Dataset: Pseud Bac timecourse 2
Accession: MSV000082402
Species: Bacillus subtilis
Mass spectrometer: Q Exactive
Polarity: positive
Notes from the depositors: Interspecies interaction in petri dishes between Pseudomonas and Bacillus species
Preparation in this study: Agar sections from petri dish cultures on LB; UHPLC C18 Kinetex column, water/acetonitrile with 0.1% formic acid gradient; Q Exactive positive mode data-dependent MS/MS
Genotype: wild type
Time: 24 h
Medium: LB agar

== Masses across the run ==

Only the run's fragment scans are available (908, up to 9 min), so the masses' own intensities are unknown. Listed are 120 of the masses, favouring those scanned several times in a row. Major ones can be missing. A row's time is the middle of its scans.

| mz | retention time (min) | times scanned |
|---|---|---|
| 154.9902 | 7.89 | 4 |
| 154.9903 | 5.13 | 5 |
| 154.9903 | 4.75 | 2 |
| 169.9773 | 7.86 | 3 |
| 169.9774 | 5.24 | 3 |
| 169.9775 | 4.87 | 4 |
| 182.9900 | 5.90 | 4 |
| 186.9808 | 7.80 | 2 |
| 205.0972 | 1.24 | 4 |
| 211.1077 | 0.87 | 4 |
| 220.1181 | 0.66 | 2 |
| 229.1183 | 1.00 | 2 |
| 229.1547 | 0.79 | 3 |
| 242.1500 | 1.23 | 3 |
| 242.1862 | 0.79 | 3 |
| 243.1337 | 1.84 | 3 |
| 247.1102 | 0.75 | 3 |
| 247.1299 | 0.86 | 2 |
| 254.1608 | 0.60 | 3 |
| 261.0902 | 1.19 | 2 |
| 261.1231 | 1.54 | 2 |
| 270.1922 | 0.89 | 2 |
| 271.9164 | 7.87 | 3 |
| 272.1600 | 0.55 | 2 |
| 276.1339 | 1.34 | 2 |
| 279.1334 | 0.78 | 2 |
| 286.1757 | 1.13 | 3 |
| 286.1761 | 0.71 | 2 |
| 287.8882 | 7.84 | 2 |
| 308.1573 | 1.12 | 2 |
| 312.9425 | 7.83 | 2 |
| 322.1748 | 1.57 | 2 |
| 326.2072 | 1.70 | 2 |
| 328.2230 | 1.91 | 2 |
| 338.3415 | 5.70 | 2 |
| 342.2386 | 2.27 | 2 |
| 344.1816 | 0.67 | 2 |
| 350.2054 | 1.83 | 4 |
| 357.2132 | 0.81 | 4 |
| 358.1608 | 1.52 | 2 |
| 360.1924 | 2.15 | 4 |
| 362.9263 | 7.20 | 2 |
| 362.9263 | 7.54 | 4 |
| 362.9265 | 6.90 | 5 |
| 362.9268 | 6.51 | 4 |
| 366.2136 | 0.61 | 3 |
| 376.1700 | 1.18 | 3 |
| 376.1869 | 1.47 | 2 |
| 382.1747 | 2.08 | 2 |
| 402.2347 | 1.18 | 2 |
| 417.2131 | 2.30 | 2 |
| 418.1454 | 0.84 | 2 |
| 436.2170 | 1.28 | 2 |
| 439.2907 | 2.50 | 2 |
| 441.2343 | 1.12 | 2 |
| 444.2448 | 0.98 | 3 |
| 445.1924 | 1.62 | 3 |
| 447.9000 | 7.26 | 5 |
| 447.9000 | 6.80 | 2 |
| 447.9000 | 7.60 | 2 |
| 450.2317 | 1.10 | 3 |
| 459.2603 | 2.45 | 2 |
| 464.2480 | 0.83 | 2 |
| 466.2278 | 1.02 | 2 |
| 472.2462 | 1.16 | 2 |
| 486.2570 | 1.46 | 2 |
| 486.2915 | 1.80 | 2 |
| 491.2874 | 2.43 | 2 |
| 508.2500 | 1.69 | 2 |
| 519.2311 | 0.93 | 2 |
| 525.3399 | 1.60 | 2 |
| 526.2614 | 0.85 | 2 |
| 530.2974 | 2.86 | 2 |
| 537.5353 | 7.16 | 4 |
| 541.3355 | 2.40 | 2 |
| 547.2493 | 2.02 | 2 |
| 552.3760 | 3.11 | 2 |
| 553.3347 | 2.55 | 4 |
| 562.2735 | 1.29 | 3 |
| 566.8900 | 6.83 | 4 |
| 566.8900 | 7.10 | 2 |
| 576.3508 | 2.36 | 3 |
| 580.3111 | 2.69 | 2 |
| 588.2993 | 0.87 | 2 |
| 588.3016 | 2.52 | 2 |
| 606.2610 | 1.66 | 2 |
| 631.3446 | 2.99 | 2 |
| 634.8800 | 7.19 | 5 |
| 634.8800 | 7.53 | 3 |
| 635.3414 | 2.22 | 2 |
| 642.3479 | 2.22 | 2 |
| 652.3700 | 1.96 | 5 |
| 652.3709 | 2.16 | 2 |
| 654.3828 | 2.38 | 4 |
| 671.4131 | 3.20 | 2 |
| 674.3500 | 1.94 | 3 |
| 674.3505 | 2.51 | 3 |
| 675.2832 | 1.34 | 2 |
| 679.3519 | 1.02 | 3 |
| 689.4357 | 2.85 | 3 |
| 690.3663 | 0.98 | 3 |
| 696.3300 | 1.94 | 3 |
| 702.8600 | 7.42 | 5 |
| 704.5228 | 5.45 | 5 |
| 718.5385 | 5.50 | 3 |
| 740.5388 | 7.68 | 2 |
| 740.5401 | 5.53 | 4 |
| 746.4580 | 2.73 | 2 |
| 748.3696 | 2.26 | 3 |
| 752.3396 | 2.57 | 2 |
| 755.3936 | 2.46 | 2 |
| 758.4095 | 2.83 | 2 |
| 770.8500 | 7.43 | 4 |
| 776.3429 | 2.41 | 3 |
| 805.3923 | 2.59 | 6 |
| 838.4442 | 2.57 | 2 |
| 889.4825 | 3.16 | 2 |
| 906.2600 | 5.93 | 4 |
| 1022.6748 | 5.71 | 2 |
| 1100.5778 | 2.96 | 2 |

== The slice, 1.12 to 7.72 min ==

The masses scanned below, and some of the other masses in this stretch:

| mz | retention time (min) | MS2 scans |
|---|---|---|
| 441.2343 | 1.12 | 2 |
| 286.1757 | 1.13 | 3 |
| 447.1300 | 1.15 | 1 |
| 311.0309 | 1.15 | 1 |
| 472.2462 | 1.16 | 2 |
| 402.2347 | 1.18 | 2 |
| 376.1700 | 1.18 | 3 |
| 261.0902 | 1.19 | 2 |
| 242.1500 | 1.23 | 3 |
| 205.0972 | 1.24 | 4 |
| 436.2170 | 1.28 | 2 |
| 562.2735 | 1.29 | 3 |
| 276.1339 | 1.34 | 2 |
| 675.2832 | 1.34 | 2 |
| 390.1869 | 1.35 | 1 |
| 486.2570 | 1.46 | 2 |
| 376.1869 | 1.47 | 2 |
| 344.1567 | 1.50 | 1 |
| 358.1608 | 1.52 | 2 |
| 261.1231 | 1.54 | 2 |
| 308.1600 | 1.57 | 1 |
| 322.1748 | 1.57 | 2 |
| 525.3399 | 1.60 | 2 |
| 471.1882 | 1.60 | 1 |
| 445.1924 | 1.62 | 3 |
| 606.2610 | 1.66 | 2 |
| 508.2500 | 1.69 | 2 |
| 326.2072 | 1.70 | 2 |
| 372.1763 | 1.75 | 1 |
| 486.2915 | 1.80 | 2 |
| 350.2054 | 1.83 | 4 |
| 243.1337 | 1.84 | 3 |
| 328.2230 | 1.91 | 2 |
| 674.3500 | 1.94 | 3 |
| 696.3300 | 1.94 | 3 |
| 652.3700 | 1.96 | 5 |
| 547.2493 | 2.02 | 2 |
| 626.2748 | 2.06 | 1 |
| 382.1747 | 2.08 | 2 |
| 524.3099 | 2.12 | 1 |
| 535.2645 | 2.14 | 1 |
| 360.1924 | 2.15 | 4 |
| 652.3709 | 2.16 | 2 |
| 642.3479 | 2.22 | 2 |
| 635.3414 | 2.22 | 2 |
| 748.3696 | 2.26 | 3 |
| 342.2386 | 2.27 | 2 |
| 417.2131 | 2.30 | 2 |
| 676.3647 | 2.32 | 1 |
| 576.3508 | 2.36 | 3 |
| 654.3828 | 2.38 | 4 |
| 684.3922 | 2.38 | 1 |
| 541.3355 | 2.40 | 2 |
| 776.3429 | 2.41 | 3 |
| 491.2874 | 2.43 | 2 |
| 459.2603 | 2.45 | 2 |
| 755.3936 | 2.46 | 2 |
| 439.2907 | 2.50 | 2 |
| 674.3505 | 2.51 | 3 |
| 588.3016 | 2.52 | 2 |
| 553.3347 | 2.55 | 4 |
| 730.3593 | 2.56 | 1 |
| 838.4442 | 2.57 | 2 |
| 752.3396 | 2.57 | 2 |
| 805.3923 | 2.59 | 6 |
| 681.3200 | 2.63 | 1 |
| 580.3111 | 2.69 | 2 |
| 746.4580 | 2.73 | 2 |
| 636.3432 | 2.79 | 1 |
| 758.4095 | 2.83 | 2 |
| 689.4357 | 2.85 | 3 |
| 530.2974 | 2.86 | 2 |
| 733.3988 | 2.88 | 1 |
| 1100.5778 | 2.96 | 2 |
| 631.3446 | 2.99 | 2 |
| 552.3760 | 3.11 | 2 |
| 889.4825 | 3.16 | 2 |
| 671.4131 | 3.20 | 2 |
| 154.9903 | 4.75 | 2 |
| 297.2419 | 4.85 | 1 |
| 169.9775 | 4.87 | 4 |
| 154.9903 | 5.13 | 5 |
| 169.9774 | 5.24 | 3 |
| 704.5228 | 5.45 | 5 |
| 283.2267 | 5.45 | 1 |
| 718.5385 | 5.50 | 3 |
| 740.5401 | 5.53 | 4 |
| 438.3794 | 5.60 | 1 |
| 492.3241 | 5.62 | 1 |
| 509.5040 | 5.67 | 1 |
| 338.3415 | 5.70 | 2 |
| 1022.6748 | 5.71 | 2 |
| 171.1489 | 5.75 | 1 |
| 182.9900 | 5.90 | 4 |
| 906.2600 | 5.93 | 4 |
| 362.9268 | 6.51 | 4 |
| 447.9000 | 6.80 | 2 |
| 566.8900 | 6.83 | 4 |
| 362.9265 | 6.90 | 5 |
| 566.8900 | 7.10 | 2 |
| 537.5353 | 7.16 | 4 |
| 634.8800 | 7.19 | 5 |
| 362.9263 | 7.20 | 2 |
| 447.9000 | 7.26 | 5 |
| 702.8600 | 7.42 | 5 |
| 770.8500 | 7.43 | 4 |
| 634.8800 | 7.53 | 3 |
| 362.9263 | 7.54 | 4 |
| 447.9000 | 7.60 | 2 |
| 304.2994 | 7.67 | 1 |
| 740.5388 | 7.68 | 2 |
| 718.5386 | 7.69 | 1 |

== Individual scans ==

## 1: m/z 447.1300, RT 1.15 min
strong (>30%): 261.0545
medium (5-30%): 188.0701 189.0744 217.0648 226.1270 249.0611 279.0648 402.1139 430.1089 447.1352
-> Candidate ion formulas, none certain: C23H19N4O6+, score 0.10.

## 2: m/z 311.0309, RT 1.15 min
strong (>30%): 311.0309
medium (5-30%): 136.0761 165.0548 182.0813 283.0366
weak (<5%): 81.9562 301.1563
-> Precursor loses CO to 283.0366. Candidate ion formulas, none certain: C10H12N2NaO6S+, score 0.37.

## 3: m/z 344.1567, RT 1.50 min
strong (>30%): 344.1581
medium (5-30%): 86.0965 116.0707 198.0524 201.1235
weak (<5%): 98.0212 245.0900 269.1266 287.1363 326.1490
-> [M+Na]+ of C16H23N3O4; a weak lead is Val-Phe-Gly, CC(C)C(N)C(=O)NC(Cc1ccccc1)C(=O)NCC(=O)O or something close to it. Another ion of the same compound would help confirm this. Estimated probability 0.65.
Fragment ions: m/z 344.1581 precursor; m/z 326.1490 C16H21N3NaO3+ (loss of H2O); m/z 287.1363 C14H20N2NaO3+ (loss of C2H3NO); m/z 269.1266 C14H18N2NaO2+ (loss of C2H5NO2); m/z 245.0900 C11H14N2NaO3+ (loss of C5H9NO); m/z 201.1235 C9H17N2O3+; m/z 198.0524 C10H9NNaO2+; m/z 116.0707 C5H10NO2+; m/z 98.0212 C2H5NNaO2+; m/z 86.0965 C5H12N+

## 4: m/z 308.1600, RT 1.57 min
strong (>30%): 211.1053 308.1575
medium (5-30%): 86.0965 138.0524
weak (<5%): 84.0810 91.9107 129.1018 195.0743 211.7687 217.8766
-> Ion C13H23N3NaO4+, likely [M+Na]+ of C13H23N3O4; structure open. Estimated probability 0.89.
Fragment ions: m/z 308.1575 precursor; m/z 211.1053 C8H16N2NaO3+ (loss of C5H7NO); m/z 195.0743 C7H12N2NaO3+; m/z 138.0524 C5H9NNaO2+; m/z 129.1018 C6H13N2O+; m/z 86.0965 C5H12N+; m/z 84.0810 C5H10N+
Possible structures for C13H23N3O4 [M+Na]+ (probability): Val-Ala-Pro, CC(NC(=O)C(N)C(C)C)C(=O)N1CCCC1C(=O)O, p=0.45; Ala-Val-Pro, CC(N)C(=O)NC(C(=O)N1CCCC1C(=O)O)C(C)C, p=0.09; none of these, p=0.46

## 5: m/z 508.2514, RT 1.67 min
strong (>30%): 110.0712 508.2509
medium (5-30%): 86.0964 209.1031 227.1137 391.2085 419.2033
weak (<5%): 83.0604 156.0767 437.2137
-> Ion C22H34N7O7+, likely [M+H]+ of C22H33N7O7; structure open. Estimated probability 0.96. Class: Polypeptides.
Fragment ions: m/z 508.2509 precursor; m/z 419.2033 C19H27N6O5+ (loss of C3H7NO2); m/z 391.2085 C18H27N6O4+; m/z 227.1137 C9H15N4O3+; m/z 209.1031 C9H13N4O2+; m/z 110.0712 C5H8N3+; m/z 86.0964 C5H12N+
Possible structures for C22H33N7O7 [M+H]+ (probability): CCC(C)C(NC(=O)CNC(=O)C1CCC(=O)N1)C(=O)NC(Cc1cnc[nH]1)C(=O)NC(C)C(=O)O (in silico), p=0.21; none of these, p=0.79

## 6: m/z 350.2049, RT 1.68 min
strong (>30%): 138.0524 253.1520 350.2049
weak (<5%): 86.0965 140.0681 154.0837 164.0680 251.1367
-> Ion formula C16H29N3NaO4+; adduct and structure open. May be an in-source fragment. Estimated probability 0.99.
Fragment ions: m/z 350.2049 precursor; m/z 253.1520 C11H22N2NaO3+ (loss of C5H7NO); m/z 164.0680 C7H11NNaO2+; m/z 154.0837 C6H13NNaO2+; m/z 140.0681 C5H11NNaO2+; m/z 138.0524 C5H9NNaO2+

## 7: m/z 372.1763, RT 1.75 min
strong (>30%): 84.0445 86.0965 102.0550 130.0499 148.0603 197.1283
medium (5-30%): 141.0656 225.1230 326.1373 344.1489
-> Ion C16H26N3O7+, likely [M+H]+ of C16H25N3O7; structure open. Estimated probability 0.93. Class: Polypeptides.
Fragment ions: m/z 225.1230 C11H17N2O3+; m/z 197.1283 C10H17N2O2+; m/z 148.0603 C5H10NO4+; m/z 141.0656 C6H9N2O2+; m/z 130.0499 C5H8NO3+; m/z 102.0550 C4H8NO2+; m/z 86.0965 C5H12N+; m/z 84.0445 C4H6NO+
Possible structures (probability): CC(C)CC(NC(=O)C1CCC(=O)N1)C(=O)NC(CCC(=O)O)C(=O)O as [M+H]+ (in silico), p=0.15; Glu-Leu-Glu, CC(C)CC(NC(=O)C(N)CCC(=O)O)C(=O)NC(CCC(=O)O)C(=O)O as [M+H-H2O]+, p=0.10; none of these, p=0.75

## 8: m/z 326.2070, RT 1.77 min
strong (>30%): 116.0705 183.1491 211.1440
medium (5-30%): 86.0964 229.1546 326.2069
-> Ion C16H28N3O4+, likely [M+H]+ of C16H27N3O4; structure open. Estimated probability 1.00.
Fragment ions: m/z 326.2069 precursor; m/z 229.1546 C11H21N2O3+ (loss of C5H7NO); m/z 211.1440 C11H19N2O2+; m/z 183.1491 C10H19N2O+; m/z 116.0705 C5H10NO2+; m/z 86.0964 C5H12N+
Possible structures for C16H27N3O4 [M+H]+ (probability): Pro-Ile-Pro, CCC(C)C(NC(=O)C1CCCN1)C(=O)N1CCCC1C(=O)O, p=0.47; Pro-Leu-Pro, CC(C)CC(NC(=O)C1CCCN1)C(=O)N1CCCC1C(=O)O, p=0.14; none of these, p=0.39

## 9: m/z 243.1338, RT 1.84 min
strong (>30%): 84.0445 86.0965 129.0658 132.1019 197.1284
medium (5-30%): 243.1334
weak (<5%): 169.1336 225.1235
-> Ion formula C11H19N2O4+; adduct and structure open. Estimated probability 1.00. Class: Carboxylic acids and derivatives.
Fragment ions: m/z 243.1334 precursor; m/z 197.1284 C10H17N2O2+ (loss of CH2O2); m/z 169.1336 C9H17N2O+ (loss of C2H2O3); m/z 132.1019 C6H14NO2+; m/z 129.0658 C5H9N2O2+; m/z 86.0965 C5H12N+; m/z 84.0445 C4H6NO+

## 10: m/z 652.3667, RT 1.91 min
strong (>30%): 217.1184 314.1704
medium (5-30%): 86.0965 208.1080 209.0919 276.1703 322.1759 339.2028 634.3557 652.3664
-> Ion C30H50N7O9+, likely [M+H]+ of C30H49N7O9; structure open. Estimated probability 0.98. Class: Polypeptides.
Fragment ions: m/z 652.3664 precursor; m/z 634.3557 C30H48N7O8+ (loss of H2O); m/z 322.1759 C16H24N3O4+; m/z 314.1704 C14H24N3O5+; m/z 276.1703 C15H22N3O2+; m/z 217.1184 C9H17N2O4+; m/z 209.0919 C10H13N2O3+; m/z 208.1080 C10H14N3O2+; m/z 86.0965 C5H12N+
Possible structures for C30H49N7O9 [M+H]+ (probability): CC(C)CC(NC(=O)C1CCCN1C(=O)C(N)CCC(N)=O)C(=O)N1CCCC1C(=O)N1CCCC1C(=O)NC(C(=O)O)C(C)O (in silico), p=0.16; none of these, p=0.84

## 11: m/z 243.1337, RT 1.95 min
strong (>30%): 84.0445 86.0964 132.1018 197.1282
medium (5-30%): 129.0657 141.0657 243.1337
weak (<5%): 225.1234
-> Ion formula C11H19N2O4+; adduct and structure open. Estimated probability 1.00. Class: Carboxylic acids and derivatives.
Fragment ions: m/z 243.1337 precursor; m/z 197.1282 C10H17N2O2+ (loss of CH2O2); m/z 141.0657 C6H9N2O2+; m/z 132.1018 C6H14NO2+; m/z 129.0657 C5H9N2O2+; m/z 86.0964 C5H12N+; m/z 84.0445 C4H6NO+

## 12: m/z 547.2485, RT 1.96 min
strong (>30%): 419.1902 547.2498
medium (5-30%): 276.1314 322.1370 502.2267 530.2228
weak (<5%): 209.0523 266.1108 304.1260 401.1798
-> Ion C23H36N6NaO8+, likely [M+Na]+ of C23H36N6O8; structure open. Estimated probability 0.99. Class: Polypeptides.
Fragment ions: m/z 547.2498 precursor; m/z 530.2228 C23H33N5NaO8+ (loss of NH3); m/z 502.2267 C22H33N5NaO7+ (loss of CH3NO); m/z 401.1798 C18H26N4NaO5+; m/z 266.1108 C10H17N3NaO4+
Possible structures for C23H36N6O8 [M+Na]+ (probability): CCC(C)C(NC(=O)CNC(=O)C1CCC(=O)N1)C(=O)N1CCCC1C(=O)NC(CCC(N)=O)C(=O)O (in silico), p=0.08; CC(C)CC(NC(=O)CNC(=O)C1CCC(=O)N1)C(=O)N1CCCC1C(=O)NC(CCC(N)=O)C(=O)O (in silico), p=0.03; none of these, p=0.89

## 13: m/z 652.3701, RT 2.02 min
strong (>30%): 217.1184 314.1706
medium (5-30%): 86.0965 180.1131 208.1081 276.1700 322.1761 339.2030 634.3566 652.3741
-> Ion C30H50N7O9+, likely [M+H]+ of C30H49N7O9; structure open. Estimated probability 0.98. Class: Polypeptides.
Fragment ions: m/z 652.3741 precursor; m/z 634.3566 C30H48N7O8+ (loss of H2O); m/z 339.2030 C16H27N4O4+; m/z 314.1706 C14H24N3O5+; m/z 276.1700 C15H22N3O2+; m/z 217.1184 C9H17N2O4+; m/z 208.1081 C10H14N3O2+; m/z 180.1131 C9H14N3O+; m/z 86.0965 C5H12N+
Possible structures for C30H49N7O9 [M+H]+ (probability): CC(C)CC(NC(=O)C1CCCN1C(=O)C(N)CCC(N)=O)C(=O)N1CCCC1C(=O)N1CCCC1C(=O)NC(C(=O)O)C(C)O (in silico), p=0.16; none of these, p=0.84

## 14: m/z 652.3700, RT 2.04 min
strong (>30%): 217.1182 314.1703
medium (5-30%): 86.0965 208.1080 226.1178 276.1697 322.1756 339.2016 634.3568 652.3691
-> Ion C30H50N7O9+, likely [M+H]+ of C30H49N7O9; structure open. Estimated probability 0.98.
Fragment ions: m/z 652.3691 precursor; m/z 634.3568 C30H48N7O8+ (loss of H2O); m/z 322.1756 C16H24N3O4+; m/z 314.1703 C14H24N3O5+; m/z 276.1697 C15H22N3O2+; m/z 226.1178 C10H16N3O3+; m/z 217.1182 C9H17N2O4+; m/z 208.1080 C10H14N3O2+; m/z 86.0965 C5H12N+
Possible structures for C30H49N7O9 [M+H]+ (probability): CC(C)CC(NC(=O)C1CCCN1C(=O)C(N)CCC(N)=O)C(=O)N1CCCC1C(=O)N1CCCC1C(=O)NC(C(=O)O)C(C)O (in silico), p=0.16; none of these, p=0.84

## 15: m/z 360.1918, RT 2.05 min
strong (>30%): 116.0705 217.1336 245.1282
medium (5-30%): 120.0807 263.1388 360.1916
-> Ion formula C19H26N3O4+; adduct and structure open. Estimated probability 0.99. Class: Polypeptides.
Fragment ions: m/z 360.1916 precursor; m/z 263.1388 C14H19N2O3+ (loss of C5H7NO); m/z 245.1282 C14H17N2O2+; m/z 217.1336 C13H17N2O+; m/z 120.0807 C8H10N+; m/z 116.0705 C5H10NO2+

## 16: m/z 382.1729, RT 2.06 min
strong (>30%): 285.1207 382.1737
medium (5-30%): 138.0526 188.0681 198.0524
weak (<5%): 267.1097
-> Likely Pro-Phe-Pro, O=C(NC(Cc1ccccc1)C(=O)N1CCCC1C(=O)O)C1CCCN1 or a close isomer (C19H25N3O4, [M+Na]+). Estimated probability 0.72. Class: Polypeptides.
Fragment ions: m/z 382.1737 precursor; m/z 285.1207 C14H18N2NaO3+ (loss of C5H7NO); m/z 198.0524 C10H9NNaO2+; m/z 188.0681 C9H11NNaO2+; m/z 138.0526 C5H9NNaO2+

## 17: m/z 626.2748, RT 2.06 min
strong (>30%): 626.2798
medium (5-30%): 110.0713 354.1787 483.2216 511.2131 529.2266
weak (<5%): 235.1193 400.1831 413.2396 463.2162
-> Fragments with one fitting formula: 110.0713 C5H8N3+. Often a marker: 110.0713 (histidine immonium); isomers are possible.

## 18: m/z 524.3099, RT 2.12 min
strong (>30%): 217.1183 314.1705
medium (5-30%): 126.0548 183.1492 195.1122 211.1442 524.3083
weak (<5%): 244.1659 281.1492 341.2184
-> Ion C25H42N5O7+, likely [M+H]+ of C25H41N5O7; structure open. Estimated probability 1.00. Class: Polypeptides.
Fragment ions: m/z 524.3083 precursor; m/z 341.2184 C16H29N4O4+; m/z 314.1705 C14H24N3O5+; m/z 281.1492 C14H21N2O4+; m/z 244.1659 C11H22N3O3+; m/z 217.1183 C9H17N2O4+; m/z 211.1442 C11H19N2O2+; m/z 195.1122 C10H15N2O2+; m/z 183.1492 C10H19N2O+; m/z 126.0548 C6H8NO2+
Possible structures for C25H41N5O7 [M+H]+ (probability): CCC(C)C(NC(=O)C1CCCN1)C(=O)N1CCCC1C(=O)N1CCCC1C(=O)NC(C(=O)O)C(C)O (in silico), p=0.16; CC(C)CC(NC(=O)C1CCCN1)C(=O)N1CCCC1C(=O)N1CCCC1C(=O)NC(C(=O)O)C(C)O (in silico), p=0.08; none of these, p=0.76

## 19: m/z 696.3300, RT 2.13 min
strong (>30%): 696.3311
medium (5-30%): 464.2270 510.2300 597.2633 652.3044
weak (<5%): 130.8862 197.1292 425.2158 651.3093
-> Ion C32H47N7NaO9+, likely [M+Na]+ of C32H47N7O9; structure open. Estimated probability 0.90.
Fragment ions: m/z 696.3311 precursor; m/z 652.3044 C30H43N7NaO8+ (loss of C2H4O); m/z 651.3093 C31H44N6NaO8+ (loss of CH3NO); m/z 597.2633 C27H38N6NaO8+ (loss of C5H9NO)

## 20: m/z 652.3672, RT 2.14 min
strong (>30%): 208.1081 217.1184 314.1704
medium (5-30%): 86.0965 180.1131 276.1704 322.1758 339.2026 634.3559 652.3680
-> Ion C30H50N7O9+, likely [M+H]+ of C30H49N7O9; structure open. Estimated probability 0.98. Class: Polypeptides.
Fragment ions: m/z 652.3680 precursor; m/z 634.3559 C30H48N7O8+ (loss of H2O); m/z 322.1758 C16H24N3O4+; m/z 314.1704 C14H24N3O5+; m/z 276.1704 C15H22N3O2+; m/z 217.1184 C9H17N2O4+; m/z 208.1081 C10H14N3O2+; m/z 180.1131 C9H14N3O+; m/z 86.0965 C5H12N+
Possible structures for C30H49N7O9 [M+H]+ (probability): CC(C)CC(NC(=O)C1CCCN1C(=O)C(N)CCC(N)=O)C(=O)N1CCCC1C(=O)N1CCCC1C(=O)NC(C(=O)O)C(C)O (in silico), p=0.16; none of these, p=0.84

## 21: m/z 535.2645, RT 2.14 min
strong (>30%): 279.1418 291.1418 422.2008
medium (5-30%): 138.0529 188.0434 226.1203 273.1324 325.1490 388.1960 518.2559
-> Ion formula C26H36N6NaO5+; adduct and structure open. This scan alone may not settle the call. Estimated probability 0.95.
Fragment ions: m/z 388.1960 C17H27N5NaO4+; m/z 325.1490 C12H22N4NaO5+; m/z 273.1324 C12H18N4NaO2+; m/z 226.1203 C13H17NNaO+; m/z 188.0434 C7H7N3NaO2+; m/z 138.0529 C5H9NNaO2+

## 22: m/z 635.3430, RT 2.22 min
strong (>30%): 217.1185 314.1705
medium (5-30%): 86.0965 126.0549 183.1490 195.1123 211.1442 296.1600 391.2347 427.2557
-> Ion C30H47N6O9+, likely [M+H]+ of C30H46N6O9; structure open. Estimated probability 0.94. Class: Polypeptides.
Fragment ions: m/z 427.2557 C20H35N4O6+; m/z 391.2347 C20H31N4O4+; m/z 314.1705 C14H24N3O5+; m/z 296.1600 C14H22N3O4+; m/z 217.1185 C9H17N2O4+; m/z 211.1442 C11H19N2O2+; m/z 195.1123 C10H15N2O2+; m/z 183.1490 C10H19N2O+; m/z 126.0549 C6H8NO2+; m/z 86.0965 C5H12N+
Possible structures for C30H46N6O9 [M+H]+ (probability): CC(C)CC(NC(=O)C1CCCN1C(=O)C1CCC(=O)N1)C(=O)N1CCCC1C(=O)N1CCCC1C(=O)NC(C(=O)O)C(C)O (in silico), p=0.13; CCC(C)C(NC(=O)C1CCCN1C(=O)C1CCC(=O)N1)C(=O)N1CCCC1C(=O)N1CCCC1C(=O)NC(C(=O)O)C(C)O (in silico), p=0.03; none of these, p=0.84

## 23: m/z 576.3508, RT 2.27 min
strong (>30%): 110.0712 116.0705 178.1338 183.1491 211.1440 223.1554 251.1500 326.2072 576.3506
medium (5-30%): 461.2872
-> Ion C28H46N7O6+, likely [M+H]+ of C28H45N7O6; structure open. Estimated probability 1.00. Class: Polypeptides.
Fragment ions: m/z 576.3506 precursor; m/z 461.2872 C23H37N6O4+; m/z 326.2072 C16H28N3O4+; m/z 223.1554 C11H19N4O+; m/z 211.1440 C11H19N2O2+; m/z 183.1491 C10H19N2O+; m/z 178.1338 C10H16N3+; m/z 116.0705 C5H10NO2+; m/z 110.0712 C5H8N3+

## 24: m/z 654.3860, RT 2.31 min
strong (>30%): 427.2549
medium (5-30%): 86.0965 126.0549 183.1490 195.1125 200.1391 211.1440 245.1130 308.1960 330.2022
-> Ion C30H52N7O9+, likely [M+H]+ of C30H51N7O9; structure open. Estimated probability 0.91. Class: Polypeptides.
Fragment ions: m/z 427.2549 C20H35N4O6+; m/z 308.1960 C16H26N3O3+; m/z 245.1130 C10H17N2O5+; m/z 211.1440 C11H19N2O2+; m/z 200.1391 C9H18N3O2+; m/z 195.1125 C10H15N2O2+; m/z 183.1490 C10H19N2O+; m/z 126.0549 C6H8NO2+; m/z 86.0965 C5H12N+
Possible structures for C30H51N7O9 [M+H]+ (probability): CCC(C)C(NC(=O)C(N)CC(N)=O)C(=O)N1CCCC1C(=O)N1CCCC1C(=O)NC(CC(C)C)C(=O)NC(C(=O)O)C(C)O, p=0.52; CC(C)CC(NC(=O)C1CCCN1C(=O)C1CCCN1C(=O)C(CC(C)C)NC(=O)C(N)CC(N)=O)C(=O)NC(C(=O)O)C(C)O, p=0.06; CCC(C)C(NC(=O)C1CCCN1C(=O)C1CCCN1C(=O)C(NC(=O)C(N)CC(N)=O)C(C)CC)C(=O)NC(C(=O)O)C(C)O (in silico), p=0.03; none of these, p=0.39

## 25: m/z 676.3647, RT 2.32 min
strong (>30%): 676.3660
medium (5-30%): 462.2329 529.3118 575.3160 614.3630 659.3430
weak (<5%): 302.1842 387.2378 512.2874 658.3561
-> Appears at about the same time as scan 24, and the two masses fit one molecule, C30H51N7O9, as [M+H]+ there and [M+Na]+ here. [M+Na]+ of C30H51N7O9; a weak lead is CCC(C)C(NC(=O)C(N)CC(N)=O)C(=O)N1CCCC1C(=O)N1CCCC1C(=O)NC(CC(C)C)C(=O)NC(C(=O)O)C(C)O or something close to it. Estimated probability 0.53.
Fragment ions: m/z 676.3660 precursor; m/z 658.3561 C30H49N7NaO8+ (loss of H2O); m/z 614.3630 C29H49N7NaO6+ (loss of CH2O3); m/z 575.3160 C26H44N6NaO7+; m/z 302.1842 C15H25N3NaO2+

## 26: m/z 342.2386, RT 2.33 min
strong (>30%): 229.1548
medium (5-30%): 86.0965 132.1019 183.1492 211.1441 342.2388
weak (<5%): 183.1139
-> Putatively diprotin A (C17H31N3O4, [M+H]+): CCC(C)C(N)C(=O)N1CCCC1C(=O)NC(C(=O)O)C(C)CC Regioisomers cannot be ruled out by MS2. (Organic acids and derivatives > Carboxylic acids and derivatives).
Fragment ions: m/z 342.2388 precursor; m/z 229.1548 C11H21N2O3+; m/z 211.1441 C11H19N2O2+; m/z 183.1492 C10H19N2O+; m/z 132.1019 C6H14NO2+; m/z 86.0965 C5H12N+

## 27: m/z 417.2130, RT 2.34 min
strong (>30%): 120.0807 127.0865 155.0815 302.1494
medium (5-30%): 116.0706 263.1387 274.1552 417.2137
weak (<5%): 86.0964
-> Ion C21H29N4O5+, likely [M+H]+ of C21H28N4O5; structure open. Estimated probability 0.99. Class: Polypeptides.
Fragment ions: m/z 417.2137 precursor; m/z 302.1494 C16H20N3O3+; m/z 274.1552 C15H20N3O2+; m/z 263.1387 C14H19N2O3+; m/z 155.0815 C7H11N2O2+; m/z 127.0865 C6H11N2O+; m/z 120.0807 C8H10N+; m/z 116.0706 C5H10NO2+
Possible structures for C21H28N4O5 [M+H]+ (probability): NCC(=O)N1CCCC1C(=O)NC(Cc1ccccc1)C(=O)N1CCCC1C(=O)O (in silico), p=0.21; none of these, p=0.79

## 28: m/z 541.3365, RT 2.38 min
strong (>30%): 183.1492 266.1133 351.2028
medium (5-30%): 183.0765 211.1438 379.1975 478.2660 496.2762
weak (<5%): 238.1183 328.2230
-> Unassigned.

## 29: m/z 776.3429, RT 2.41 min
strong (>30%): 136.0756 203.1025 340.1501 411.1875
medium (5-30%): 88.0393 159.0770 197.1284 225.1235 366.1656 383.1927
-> Ion C35H50N7O13+, likely [M+H]+ of C35H49N7O13; structure open. Estimated probability 0.94. Class: Polypeptides.
Fragment ions: m/z 366.1656 C17H24N3O6+; m/z 225.1235 C11H17N2O3+; m/z 203.1025 C8H15N2O4+; m/z 197.1284 C10H17N2O2+; m/z 159.0770 C6H11N2O3+; m/z 136.0756 C8H10NO+; m/z 88.0393 C3H6NO2+
Possible structures for C35H49N7O13 [M+H]+ (probability): CC(C)CC(NC(=O)C1CCC(=O)N1)C(=O)NC(CC(=O)O)C(=O)NC(C)C(=O)NC(Cc1ccc(O)cc1)C(=O)N1CCCC1C(=O)NC(CO)C(=O)O (in silico), p=0.10; none of these, p=0.90

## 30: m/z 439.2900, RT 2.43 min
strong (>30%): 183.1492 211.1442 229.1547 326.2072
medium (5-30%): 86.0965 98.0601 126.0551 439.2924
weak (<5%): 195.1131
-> Ion C22H39N4O5+, likely [M+H]+ of C22H38N4O5; structure open. Estimated probability 0.98.
Fragment ions: m/z 439.2924 precursor; m/z 326.2072 C16H28N3O4+; m/z 229.1547 C11H21N2O3+; m/z 211.1442 C11H19N2O2+; m/z 183.1492 C10H19N2O+; m/z 126.0551 C6H8NO2+; m/z 98.0601 C5H8NO+; m/z 86.0965 C5H12N+
Possible structures for C22H38N4O5 [M+H]+ (probability): CC(C)CC(N)C(=O)N1CCCC1C(=O)N1CCCC1C(=O)NC(CC(C)C)C(=O)O, p=0.09; CCC(C)C(N)C(=O)N1CCCC1C(=O)N1CCCC1C(=O)NC(CC(C)C)C(=O)O (in silico), p=0.07; CCC(C)C(NC(=O)C1CCCN1C(=O)C1CCCN1C(=O)C(N)CC(C)C)C(=O)O (in silico), p=0.04; CCC(C)C(N)C(=O)N1CCCC1C(=O)N1CCCC1C(=O)NC(C(=O)O)C(C)CC (in silico), p=0.04; none of these, p=0.76

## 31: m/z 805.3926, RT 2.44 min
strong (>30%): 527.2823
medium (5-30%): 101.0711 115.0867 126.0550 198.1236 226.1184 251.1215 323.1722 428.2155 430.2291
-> Ion C37H57N8O10S+, likely [M+H]+ of C37H56N8O10S; structure open. Estimated probability 0.93.
Fragment ions: m/z 226.1184 C10H16N3O3+; m/z 198.1236 C9H16N3O2+; m/z 126.0550 C6H8NO2+; m/z 115.0867 C5H11N2O+; m/z 101.0711 C4H9N2O+
Possible structures for C37H56N8O10S [M+H]+ (probability): CSCCC(N)C(=O)NC(Cc1ccccc1)C(=O)N1CCCC1C(=O)N1CCCC1C(=O)NC(CCC(N)=O)C(=O)NC(CO)C(=O)NC(C(=O)O)C(C)C (in silico), p=0.19; none of these, p=0.81

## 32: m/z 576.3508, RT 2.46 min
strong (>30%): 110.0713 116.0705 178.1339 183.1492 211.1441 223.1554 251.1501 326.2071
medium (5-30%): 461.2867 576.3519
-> Ion C28H46N7O6+, likely [M+H]+ of C28H45N7O6; structure open. Estimated probability 0.99. Class: Polypeptides.
Fragment ions: m/z 576.3519 precursor; m/z 461.2867 C23H37N6O4+; m/z 326.2071 C16H28N3O4+; m/z 251.1501 C12H19N4O2+; m/z 223.1554 C11H19N4O+; m/z 211.1441 C11H19N2O2+; m/z 183.1492 C10H19N2O+; m/z 178.1339 C10H16N3+; m/z 116.0705 C5H10NO2+; m/z 110.0713 C5H8N3+

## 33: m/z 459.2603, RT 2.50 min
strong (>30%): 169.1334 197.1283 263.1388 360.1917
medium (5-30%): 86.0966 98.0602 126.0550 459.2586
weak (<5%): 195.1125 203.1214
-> Ion C24H35N4O5+, likely [M+H]+ of C24H34N4O5; structure open. Estimated probability 1.00. Class: Polypeptides.
Fragment ions: m/z 459.2586 precursor; m/z 360.1917 C19H26N3O4+ (loss of C5H9NO); m/z 263.1388 C14H19N2O3+; m/z 197.1283 C10H17N2O2+; m/z 169.1334 C9H17N2O+; m/z 126.0550 C6H8NO2+; m/z 98.0602 C5H8NO+; m/z 86.0966 C5H12N+
Possible structures for C24H34N4O5 [M+H]+ (probability): CC(C)C(N)C(=O)N1CCCC1C(=O)N1CCCC1C(=O)NC(Cc1ccccc1)C(=O)O (in silico), p=0.21; none of these, p=0.79

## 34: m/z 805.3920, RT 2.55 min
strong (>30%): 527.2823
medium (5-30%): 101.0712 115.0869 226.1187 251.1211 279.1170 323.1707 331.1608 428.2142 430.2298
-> Ion C37H57N8O10S+, likely [M+H]+ of C37H56N8O10S; structure open. Estimated probability 0.93.
Fragment ions: m/z 226.1187 C10H16N3O3+; m/z 115.0869 C5H11N2O+; m/z 101.0712 C4H9N2O+
Possible structures for C37H56N8O10S [M+H]+ (probability): CSCCC(N)C(=O)NC(Cc1ccccc1)C(=O)N1CCCC1C(=O)N1CCCC1C(=O)NC(CCC(N)=O)C(=O)NC(CO)C(=O)NC(C(=O)O)C(C)C (in silico), p=0.19; none of these, p=0.81

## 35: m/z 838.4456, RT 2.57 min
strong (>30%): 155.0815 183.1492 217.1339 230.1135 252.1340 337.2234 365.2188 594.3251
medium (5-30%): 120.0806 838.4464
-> Ion C41H60N9O10+, likely [M+H]+ of C41H59N9O10; structure open. Estimated probability 0.95. Class: Peptidomimetics.
Fragment ions: m/z 838.4464 precursor; m/z 252.1340 C12H18N3O3+; m/z 230.1135 C9H16N3O4+; m/z 217.1339 C13H17N2O+; m/z 183.1492 C10H19N2O+; m/z 155.0815 C7H11N2O2+; m/z 120.0806 C8H10N+
Possible structures for C41H59N9O10 [M+H]+ (probability): CCC(C)C(NC(=O)C1CCCN1C(=O)CNC(=O)C1CCCN1C(=O)C(Cc1ccccc1)NC(=O)C1CCCN1)C(=O)N1CCCC1C(=O)NC(CC(N)=O)C(=O)O, p=0.45; CC(C)CC(NC(=O)C1CCCN1C(=O)CNC(=O)C1CCCN1C(=O)C(Cc1ccccc1)NC(=O)C1CCCN1)C(=O)N1CCCC1C(=O)NC(CC(N)=O)C(=O)O (in silico), p=0.04; none of these, p=0.51

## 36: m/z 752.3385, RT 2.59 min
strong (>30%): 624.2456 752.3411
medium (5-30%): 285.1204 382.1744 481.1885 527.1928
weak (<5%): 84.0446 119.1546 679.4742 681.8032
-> Ion C35H51N7NaO8S+, likely [M+Na]+ of C35H51N7O8S; structure open. Estimated probability 0.93. Class: Polypeptides.
Fragment ions: m/z 752.3411 precursor; m/z 624.2456 C29H39N5NaO7S+; m/z 84.0446 C4H6NO+
Possible structures for C35H51N7O8S [M+Na]+ (probability): CSCCC(NC(=O)C1CCC(=O)N1)C(=O)N1CCCC1C(=O)NC(Cc1ccccc1)C(=O)N1CCCC1C(=O)NC(CCCCN)C(=O)O (in silico), p=0.19; none of these, p=0.81

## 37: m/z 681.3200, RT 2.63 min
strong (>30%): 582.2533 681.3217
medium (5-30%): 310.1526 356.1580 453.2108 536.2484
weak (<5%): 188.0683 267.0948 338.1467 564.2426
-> Ion C32H46N6NaO9+, likely [M+Na]+ of C32H46N6O9; structure open. Estimated probability 0.99.
Fragment ions: m/z 681.3217 precursor; m/z 310.1526 C16H21N3NaO2+

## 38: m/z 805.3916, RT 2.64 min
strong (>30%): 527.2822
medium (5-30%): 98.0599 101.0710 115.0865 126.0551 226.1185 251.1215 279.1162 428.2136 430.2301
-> Ion C37H57N8O10S+, likely [M+H]+ of C37H56N8O10S; structure open. Estimated probability 0.93.
Fragment ions: m/z 226.1185 C10H16N3O3+; m/z 126.0551 C6H8NO2+; m/z 115.0865 C5H11N2O+; m/z 101.0710 C4H9N2O+; m/z 98.0599 C5H8NO+
Possible structures for C37H56N8O10S [M+H]+ (probability): CSCCC(N)C(=O)NC(Cc1ccccc1)C(=O)N1CCCC1C(=O)N1CCCC1C(=O)NC(CCC(N)=O)C(=O)NC(CO)C(=O)NC(C(=O)O)C(C)C (in silico), p=0.19; none of these, p=0.81

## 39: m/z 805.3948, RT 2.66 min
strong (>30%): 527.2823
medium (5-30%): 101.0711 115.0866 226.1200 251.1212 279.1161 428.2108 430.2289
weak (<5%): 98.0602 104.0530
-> Ion C37H57N8O10S+, likely [M+H]+ of C37H56N8O10S; structure open. Estimated probability 0.92.
Fragment ions: m/z 115.0866 C5H11N2O+; m/z 101.0711 C4H9N2O+; m/z 98.0602 C5H8NO+
Possible structures for C37H56N8O10S [M+H]+ (probability): CSCCC(N)C(=O)NC(Cc1ccccc1)C(=O)N1CCCC1C(=O)N1CCCC1C(=O)NC(CCC(N)=O)C(=O)NC(CO)C(=O)NC(C(=O)O)C(C)C (in silico), p=0.19; none of these, p=0.81

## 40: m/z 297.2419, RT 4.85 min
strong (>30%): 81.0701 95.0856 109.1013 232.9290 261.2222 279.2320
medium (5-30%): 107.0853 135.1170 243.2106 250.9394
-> Ion formula C18H33O3+; adduct and structure open. Estimated probability 1.00.
Fragment ions: m/z 279.2320 C18H31O2+ (loss of H2O); m/z 261.2222 C18H29O+ (loss of 2 H2O); m/z 243.2106 C18H27+ (loss of 3 H2O); m/z 135.1170 C10H15+; m/z 109.1013 C8H13+; m/z 107.0853 C8H11+; m/z 95.0856 C7H11+; m/z 81.0701 C6H9+

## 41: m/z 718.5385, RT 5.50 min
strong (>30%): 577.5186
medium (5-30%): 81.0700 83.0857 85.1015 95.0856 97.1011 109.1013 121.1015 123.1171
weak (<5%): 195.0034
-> PE 34:1, C39H76NO8P, [M+H]+; phosphatidylethanolamine by its class-specific fragments. Sum composition; the individual chains are not resolved.
Fragment ions: m/z 577.5186 C37H69O4+; m/z 123.1171 C9H15+; m/z 121.1015 C9H13+; m/z 109.1013 C8H13+; m/z 97.1011 C7H13+; m/z 95.0856 C7H11+; m/z 85.1015 C6H13+; m/z 83.0857 C6H11+; m/z 81.0700 C6H9+

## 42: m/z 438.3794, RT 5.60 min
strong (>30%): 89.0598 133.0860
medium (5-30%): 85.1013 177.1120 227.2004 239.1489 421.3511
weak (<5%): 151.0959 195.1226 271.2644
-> Ion C23H52NO6+, likely [M+NH4]+ of C23H48O6; structure open. Estimated probability 0.96. Class: Organooxygen compounds.
Fragment ions: m/z 421.3511 C23H49O6+ (loss of NH3); m/z 239.1489 C10H23O6+; m/z 227.2004 C14H27O2+; m/z 85.1013 C6H13+

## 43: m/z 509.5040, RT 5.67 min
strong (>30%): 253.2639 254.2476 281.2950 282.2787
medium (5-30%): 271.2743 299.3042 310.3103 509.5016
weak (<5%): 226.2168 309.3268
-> Ion C32H65N2O2+, likely [M+H]+ of C32H64N2O2; structure open. Estimated probability 0.93. Class: Fatty Acyls.
Fragment ions: m/z 509.5016 precursor; m/z 310.3103 C20H40NO+; m/z 282.2787 C18H36NO+; m/z 281.2950 C18H37N2+; m/z 271.2743 C16H35N2O+; m/z 254.2476 C16H32NO+; m/z 253.2639 C16H33N2+; m/z 226.2168 C14H28NO+
Possible structures for C32H64N2O2 [M+H]+ (probability): N-[2-(tetradecanoylamino)ethyl]hexadecanamide, CCCCCCCCCCCCCCCC(=O)NCCNC(=O)CCCCCCCCCCCCC, p=0.50; none of these, p=0.50

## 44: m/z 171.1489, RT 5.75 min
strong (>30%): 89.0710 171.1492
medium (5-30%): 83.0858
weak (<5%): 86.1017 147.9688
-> Ion C9H19N2O+, likely [M+H]+ of C9H18N2O; structure open. Estimated probability 0.91.
Fragment ions: m/z 171.1492 precursor; m/z 89.0710 C3H9N2O+ (loss of C6H10); m/z 83.0858 C6H11+ (loss of C3H8N2O)

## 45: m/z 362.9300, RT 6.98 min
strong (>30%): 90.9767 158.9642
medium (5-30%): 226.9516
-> Likely salt cluster ion. Estimated probability 0.97.

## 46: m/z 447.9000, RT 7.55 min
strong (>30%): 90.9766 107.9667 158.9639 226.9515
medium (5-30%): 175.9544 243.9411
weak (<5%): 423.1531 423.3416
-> Likely inorganic or metal-containing ion. Estimated probability 0.80.

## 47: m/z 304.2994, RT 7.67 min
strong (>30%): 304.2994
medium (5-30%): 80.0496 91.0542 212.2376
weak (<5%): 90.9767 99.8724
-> Ion formula C21H38N+; adduct and structure open. Estimated probability 1.00. Class: Benzene and substituted derivatives.
Fragment ions: m/z 304.2994 precursor; m/z 212.2376 C14H30N+ (loss of C7H8); m/z 91.0542 C7H7+; m/z 80.0496 C5H6N+

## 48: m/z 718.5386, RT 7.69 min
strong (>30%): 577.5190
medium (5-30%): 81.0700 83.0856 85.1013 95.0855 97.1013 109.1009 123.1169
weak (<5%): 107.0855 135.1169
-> Level 3: PE 34:1 | C39H76NO8P | [M+H]+. Only the total of carbons and double bonds is known.
Fragment ions: m/z 577.5190 C37H69O4+; m/z 123.1169 C9H15+; m/z 109.1009 C8H13+; m/z 97.1013 C7H13+; m/z 95.0855 C7H11+; m/z 85.1013 C6H13+; m/z 83.0856 C6H11+; m/z 81.0700 C6H9+

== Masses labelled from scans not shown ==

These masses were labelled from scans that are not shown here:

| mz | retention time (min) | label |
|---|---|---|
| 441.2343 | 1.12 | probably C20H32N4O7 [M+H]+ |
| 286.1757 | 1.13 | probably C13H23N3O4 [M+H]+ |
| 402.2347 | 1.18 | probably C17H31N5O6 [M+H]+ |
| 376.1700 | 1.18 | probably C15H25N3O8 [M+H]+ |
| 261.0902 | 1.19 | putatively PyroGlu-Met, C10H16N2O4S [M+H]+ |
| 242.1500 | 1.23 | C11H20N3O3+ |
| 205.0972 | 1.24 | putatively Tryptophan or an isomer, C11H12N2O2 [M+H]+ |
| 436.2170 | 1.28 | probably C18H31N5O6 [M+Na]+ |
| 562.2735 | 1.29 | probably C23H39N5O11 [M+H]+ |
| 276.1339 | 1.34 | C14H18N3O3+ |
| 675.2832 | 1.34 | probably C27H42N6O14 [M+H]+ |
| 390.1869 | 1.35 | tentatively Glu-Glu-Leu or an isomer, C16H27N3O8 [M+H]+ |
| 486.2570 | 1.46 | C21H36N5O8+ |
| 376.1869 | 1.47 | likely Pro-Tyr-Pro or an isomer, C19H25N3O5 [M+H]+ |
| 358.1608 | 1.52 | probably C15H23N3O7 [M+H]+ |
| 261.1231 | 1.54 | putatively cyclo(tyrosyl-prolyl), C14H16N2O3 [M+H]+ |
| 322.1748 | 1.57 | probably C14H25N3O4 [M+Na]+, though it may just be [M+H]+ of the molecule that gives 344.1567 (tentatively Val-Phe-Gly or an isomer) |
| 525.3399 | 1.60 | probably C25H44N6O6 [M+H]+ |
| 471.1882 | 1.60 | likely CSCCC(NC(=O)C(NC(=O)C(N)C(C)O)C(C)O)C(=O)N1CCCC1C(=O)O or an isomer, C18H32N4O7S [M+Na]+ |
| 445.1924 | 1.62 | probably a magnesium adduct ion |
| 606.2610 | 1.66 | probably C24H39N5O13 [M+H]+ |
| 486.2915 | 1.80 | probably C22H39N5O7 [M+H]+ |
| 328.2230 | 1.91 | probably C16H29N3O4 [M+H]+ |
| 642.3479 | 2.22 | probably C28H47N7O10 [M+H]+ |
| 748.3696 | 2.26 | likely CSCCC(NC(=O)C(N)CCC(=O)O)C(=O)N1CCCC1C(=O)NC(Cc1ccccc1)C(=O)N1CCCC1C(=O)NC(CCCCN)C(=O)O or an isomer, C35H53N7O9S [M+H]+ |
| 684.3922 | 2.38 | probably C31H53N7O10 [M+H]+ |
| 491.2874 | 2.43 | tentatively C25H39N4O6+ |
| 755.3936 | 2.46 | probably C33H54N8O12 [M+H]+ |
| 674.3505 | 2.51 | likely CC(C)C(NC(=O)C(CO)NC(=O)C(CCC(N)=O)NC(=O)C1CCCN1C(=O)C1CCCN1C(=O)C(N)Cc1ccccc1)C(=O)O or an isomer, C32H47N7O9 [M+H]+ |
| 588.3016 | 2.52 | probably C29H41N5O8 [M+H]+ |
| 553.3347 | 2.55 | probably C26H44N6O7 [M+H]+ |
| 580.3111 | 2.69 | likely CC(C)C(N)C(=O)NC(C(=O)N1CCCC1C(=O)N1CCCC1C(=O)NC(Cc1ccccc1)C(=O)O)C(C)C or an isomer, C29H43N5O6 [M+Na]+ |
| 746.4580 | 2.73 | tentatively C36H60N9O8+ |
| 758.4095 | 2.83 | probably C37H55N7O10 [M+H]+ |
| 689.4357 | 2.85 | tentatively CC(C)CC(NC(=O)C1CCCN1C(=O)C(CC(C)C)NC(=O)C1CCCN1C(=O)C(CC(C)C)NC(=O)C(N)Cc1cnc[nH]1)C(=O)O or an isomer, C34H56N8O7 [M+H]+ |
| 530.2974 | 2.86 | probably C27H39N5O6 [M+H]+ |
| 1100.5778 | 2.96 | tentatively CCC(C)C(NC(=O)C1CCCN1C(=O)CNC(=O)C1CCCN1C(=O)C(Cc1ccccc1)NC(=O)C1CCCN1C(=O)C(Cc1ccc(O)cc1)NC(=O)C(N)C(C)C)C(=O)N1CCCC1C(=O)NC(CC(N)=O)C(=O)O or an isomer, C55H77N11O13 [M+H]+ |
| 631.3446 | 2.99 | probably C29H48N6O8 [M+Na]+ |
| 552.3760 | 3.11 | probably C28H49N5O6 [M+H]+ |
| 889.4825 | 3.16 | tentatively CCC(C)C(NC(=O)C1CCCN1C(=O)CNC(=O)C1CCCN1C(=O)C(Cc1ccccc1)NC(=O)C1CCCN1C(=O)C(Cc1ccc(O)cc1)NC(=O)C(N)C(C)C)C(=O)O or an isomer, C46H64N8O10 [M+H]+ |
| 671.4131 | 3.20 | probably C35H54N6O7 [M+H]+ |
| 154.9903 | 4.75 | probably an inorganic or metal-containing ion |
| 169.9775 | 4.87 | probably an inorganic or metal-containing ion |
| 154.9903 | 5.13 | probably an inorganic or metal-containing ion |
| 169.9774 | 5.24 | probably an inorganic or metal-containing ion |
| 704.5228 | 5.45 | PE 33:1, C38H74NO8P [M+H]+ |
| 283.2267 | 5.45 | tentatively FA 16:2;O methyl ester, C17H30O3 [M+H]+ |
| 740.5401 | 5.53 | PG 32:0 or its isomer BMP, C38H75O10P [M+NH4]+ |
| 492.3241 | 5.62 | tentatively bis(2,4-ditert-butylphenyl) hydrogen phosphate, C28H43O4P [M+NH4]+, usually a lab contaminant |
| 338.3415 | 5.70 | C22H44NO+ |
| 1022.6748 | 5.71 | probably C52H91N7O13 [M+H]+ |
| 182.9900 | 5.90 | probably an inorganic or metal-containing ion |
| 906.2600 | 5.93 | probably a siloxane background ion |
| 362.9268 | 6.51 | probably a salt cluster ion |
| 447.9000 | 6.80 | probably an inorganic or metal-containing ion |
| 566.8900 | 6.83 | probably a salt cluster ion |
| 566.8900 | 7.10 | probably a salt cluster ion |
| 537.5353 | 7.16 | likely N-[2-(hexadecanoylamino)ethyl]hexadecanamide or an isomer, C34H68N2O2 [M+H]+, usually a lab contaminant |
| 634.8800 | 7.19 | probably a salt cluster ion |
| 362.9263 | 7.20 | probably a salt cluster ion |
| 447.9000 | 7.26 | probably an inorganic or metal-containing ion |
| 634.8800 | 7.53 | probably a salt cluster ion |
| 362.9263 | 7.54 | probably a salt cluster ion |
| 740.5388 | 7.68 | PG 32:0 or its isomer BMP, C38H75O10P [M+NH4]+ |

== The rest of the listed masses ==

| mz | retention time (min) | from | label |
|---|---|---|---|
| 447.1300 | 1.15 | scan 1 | not assigned |
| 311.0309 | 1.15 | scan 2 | not assigned |
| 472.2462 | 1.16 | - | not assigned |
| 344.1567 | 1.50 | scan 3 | tentatively Val-Phe-Gly or an isomer, C16H23N3O4 [M+Na]+ |
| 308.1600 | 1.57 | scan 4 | probably C13H23N3O4 [M+Na]+ |
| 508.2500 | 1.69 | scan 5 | probably C22H33N7O7 [M+H]+ |
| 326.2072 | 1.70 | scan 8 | probably C16H27N3O4 [M+H]+ |
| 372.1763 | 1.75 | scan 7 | probably C16H25N3O7 [M+H]+ |
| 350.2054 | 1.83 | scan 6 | C16H29N3NaO4+ |
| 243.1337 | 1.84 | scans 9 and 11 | C11H19N2O4+ |
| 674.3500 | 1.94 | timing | probably [M+Na]+ of the molecule that gives 652.3700 (C30H49N7O9) |
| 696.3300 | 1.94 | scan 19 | probably C32H47N7O9 [M+Na]+ |
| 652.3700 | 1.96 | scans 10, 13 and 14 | probably C30H49N7O9 [M+H]+ |
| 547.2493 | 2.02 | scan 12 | probably C23H36N6O8 [M+Na]+ |
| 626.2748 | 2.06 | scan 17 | not assigned |
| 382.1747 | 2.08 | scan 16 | likely Pro-Phe-Pro or an isomer, C19H25N3O4 [M+Na]+ |
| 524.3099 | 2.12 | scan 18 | probably C25H41N5O7 [M+H]+ |
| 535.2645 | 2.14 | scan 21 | probably C26H36N6NaO5+ |
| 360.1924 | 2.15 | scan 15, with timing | probably [M+H]+ of the molecule that gives 382.1747 (likely Pro-Phe-Pro or an isomer) |
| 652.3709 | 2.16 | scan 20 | probably C30H49N7O9 [M+H]+ |
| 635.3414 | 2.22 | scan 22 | probably C30H46N6O9 [M+H]+ |
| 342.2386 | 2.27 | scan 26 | putatively diprotin A or an isomer, C17H31N3O4 [M+H]+ |
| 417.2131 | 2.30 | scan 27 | probably C21H28N4O5 [M+H]+ |
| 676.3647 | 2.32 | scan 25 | tentatively CCC(C)C(NC(=O)C(N)CC(N)=O)C(=O)N1CCCC1C(=O)N1CCCC1C(=O)NC(CC(C)C)C(=O)NC(C(=O)O)C(C)O or an isomer, C30H51N7O9 [M+Na]+ |
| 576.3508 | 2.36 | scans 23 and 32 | probably C28H45N7O6 [M+H]+ |
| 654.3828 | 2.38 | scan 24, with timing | probably [M+H]+ of the molecule that gives 676.3647 (C30H51N7O9) |
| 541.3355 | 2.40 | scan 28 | not assigned |
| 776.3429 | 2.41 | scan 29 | probably C35H49N7O13 [M+H]+ |
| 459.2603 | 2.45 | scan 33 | probably C24H34N4O5 [M+H]+ |
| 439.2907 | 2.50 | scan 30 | probably C22H38N4O5 [M+H]+ |
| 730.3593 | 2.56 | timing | probably [M+H]+ of the molecule that gives 752.3396 (C35H51N7O8S) |
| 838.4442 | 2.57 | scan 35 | probably C41H59N9O10 [M+H]+ |
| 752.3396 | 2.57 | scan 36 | probably C35H51N7O8S [M+Na]+ |
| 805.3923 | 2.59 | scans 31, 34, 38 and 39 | probably C37H56N8O10S [M+H]+ |
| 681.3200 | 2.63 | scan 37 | probably C32H46N6O9 [M+Na]+ |
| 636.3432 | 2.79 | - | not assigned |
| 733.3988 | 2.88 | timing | probably [M+2Na-H]+ of the molecule that gives 689.4357 (C34H56N8O7) |
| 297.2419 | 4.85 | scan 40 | C18H33O3+ |
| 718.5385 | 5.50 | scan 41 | PE 34:1, C39H76NO8P [M+H]+ |
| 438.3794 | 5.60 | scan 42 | probably C23H48O6 [M+NH4]+ |
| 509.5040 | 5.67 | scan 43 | probably C32H64N2O2 [M+H]+ |
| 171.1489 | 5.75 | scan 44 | probably C9H18N2O [M+H]+ |
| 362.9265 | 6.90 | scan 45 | probably a salt cluster ion |
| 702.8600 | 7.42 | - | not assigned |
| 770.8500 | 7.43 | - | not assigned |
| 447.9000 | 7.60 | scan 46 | probably an inorganic or metal-containing ion |
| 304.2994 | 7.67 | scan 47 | C21H38N+ |
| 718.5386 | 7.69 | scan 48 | PE 34:1, C39H76NO8P [M+H]+ |

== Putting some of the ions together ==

- At 1.96 min, 2 masses probably come from one molecule, C30H49N7O9: 652.3700 [M+H]+ and 674.3500 [M+Na]+.
- At 2.08 min, 2 masses probably come from one molecule, likely Pro-Phe-Pro or an isomer (C19H25N3O4): 382.1747 [M+Na]+ and 360.1924 [M+H]+.
- At 2.32 min, 2 masses probably come from one molecule, tentatively CCC(C)C(NC(=O)C(N)CC(N)=O)C(=O)N1CCCC1C(=O)N1CCCC1C(=O)NC(CC(C)C)C(=O)NC(C(=O)O)C(C)O or an isomer (C30H51N7O9): 676.3647 [M+Na]+ and 654.3828 [M+H]+.
- At 2.57 min, 2 masses probably come from one molecule, C35H51N7O8S: 752.3396 [M+Na]+ and 730.3593 [M+H]+.
- At 2.85 min, 2 masses probably come from one molecule, tentatively CC(C)CC(NC(=O)C1CCCN1C(=O)C(CC(C)C)NC(=O)C1CCCN1C(=O)C(CC(C)C)NC(=O)C(N)Cc1cnc[nH]1)C(=O)O or an isomer (C34H56N8O7): 689.4357 [M+H]+ and 733.3988 [M+2Na-H]+.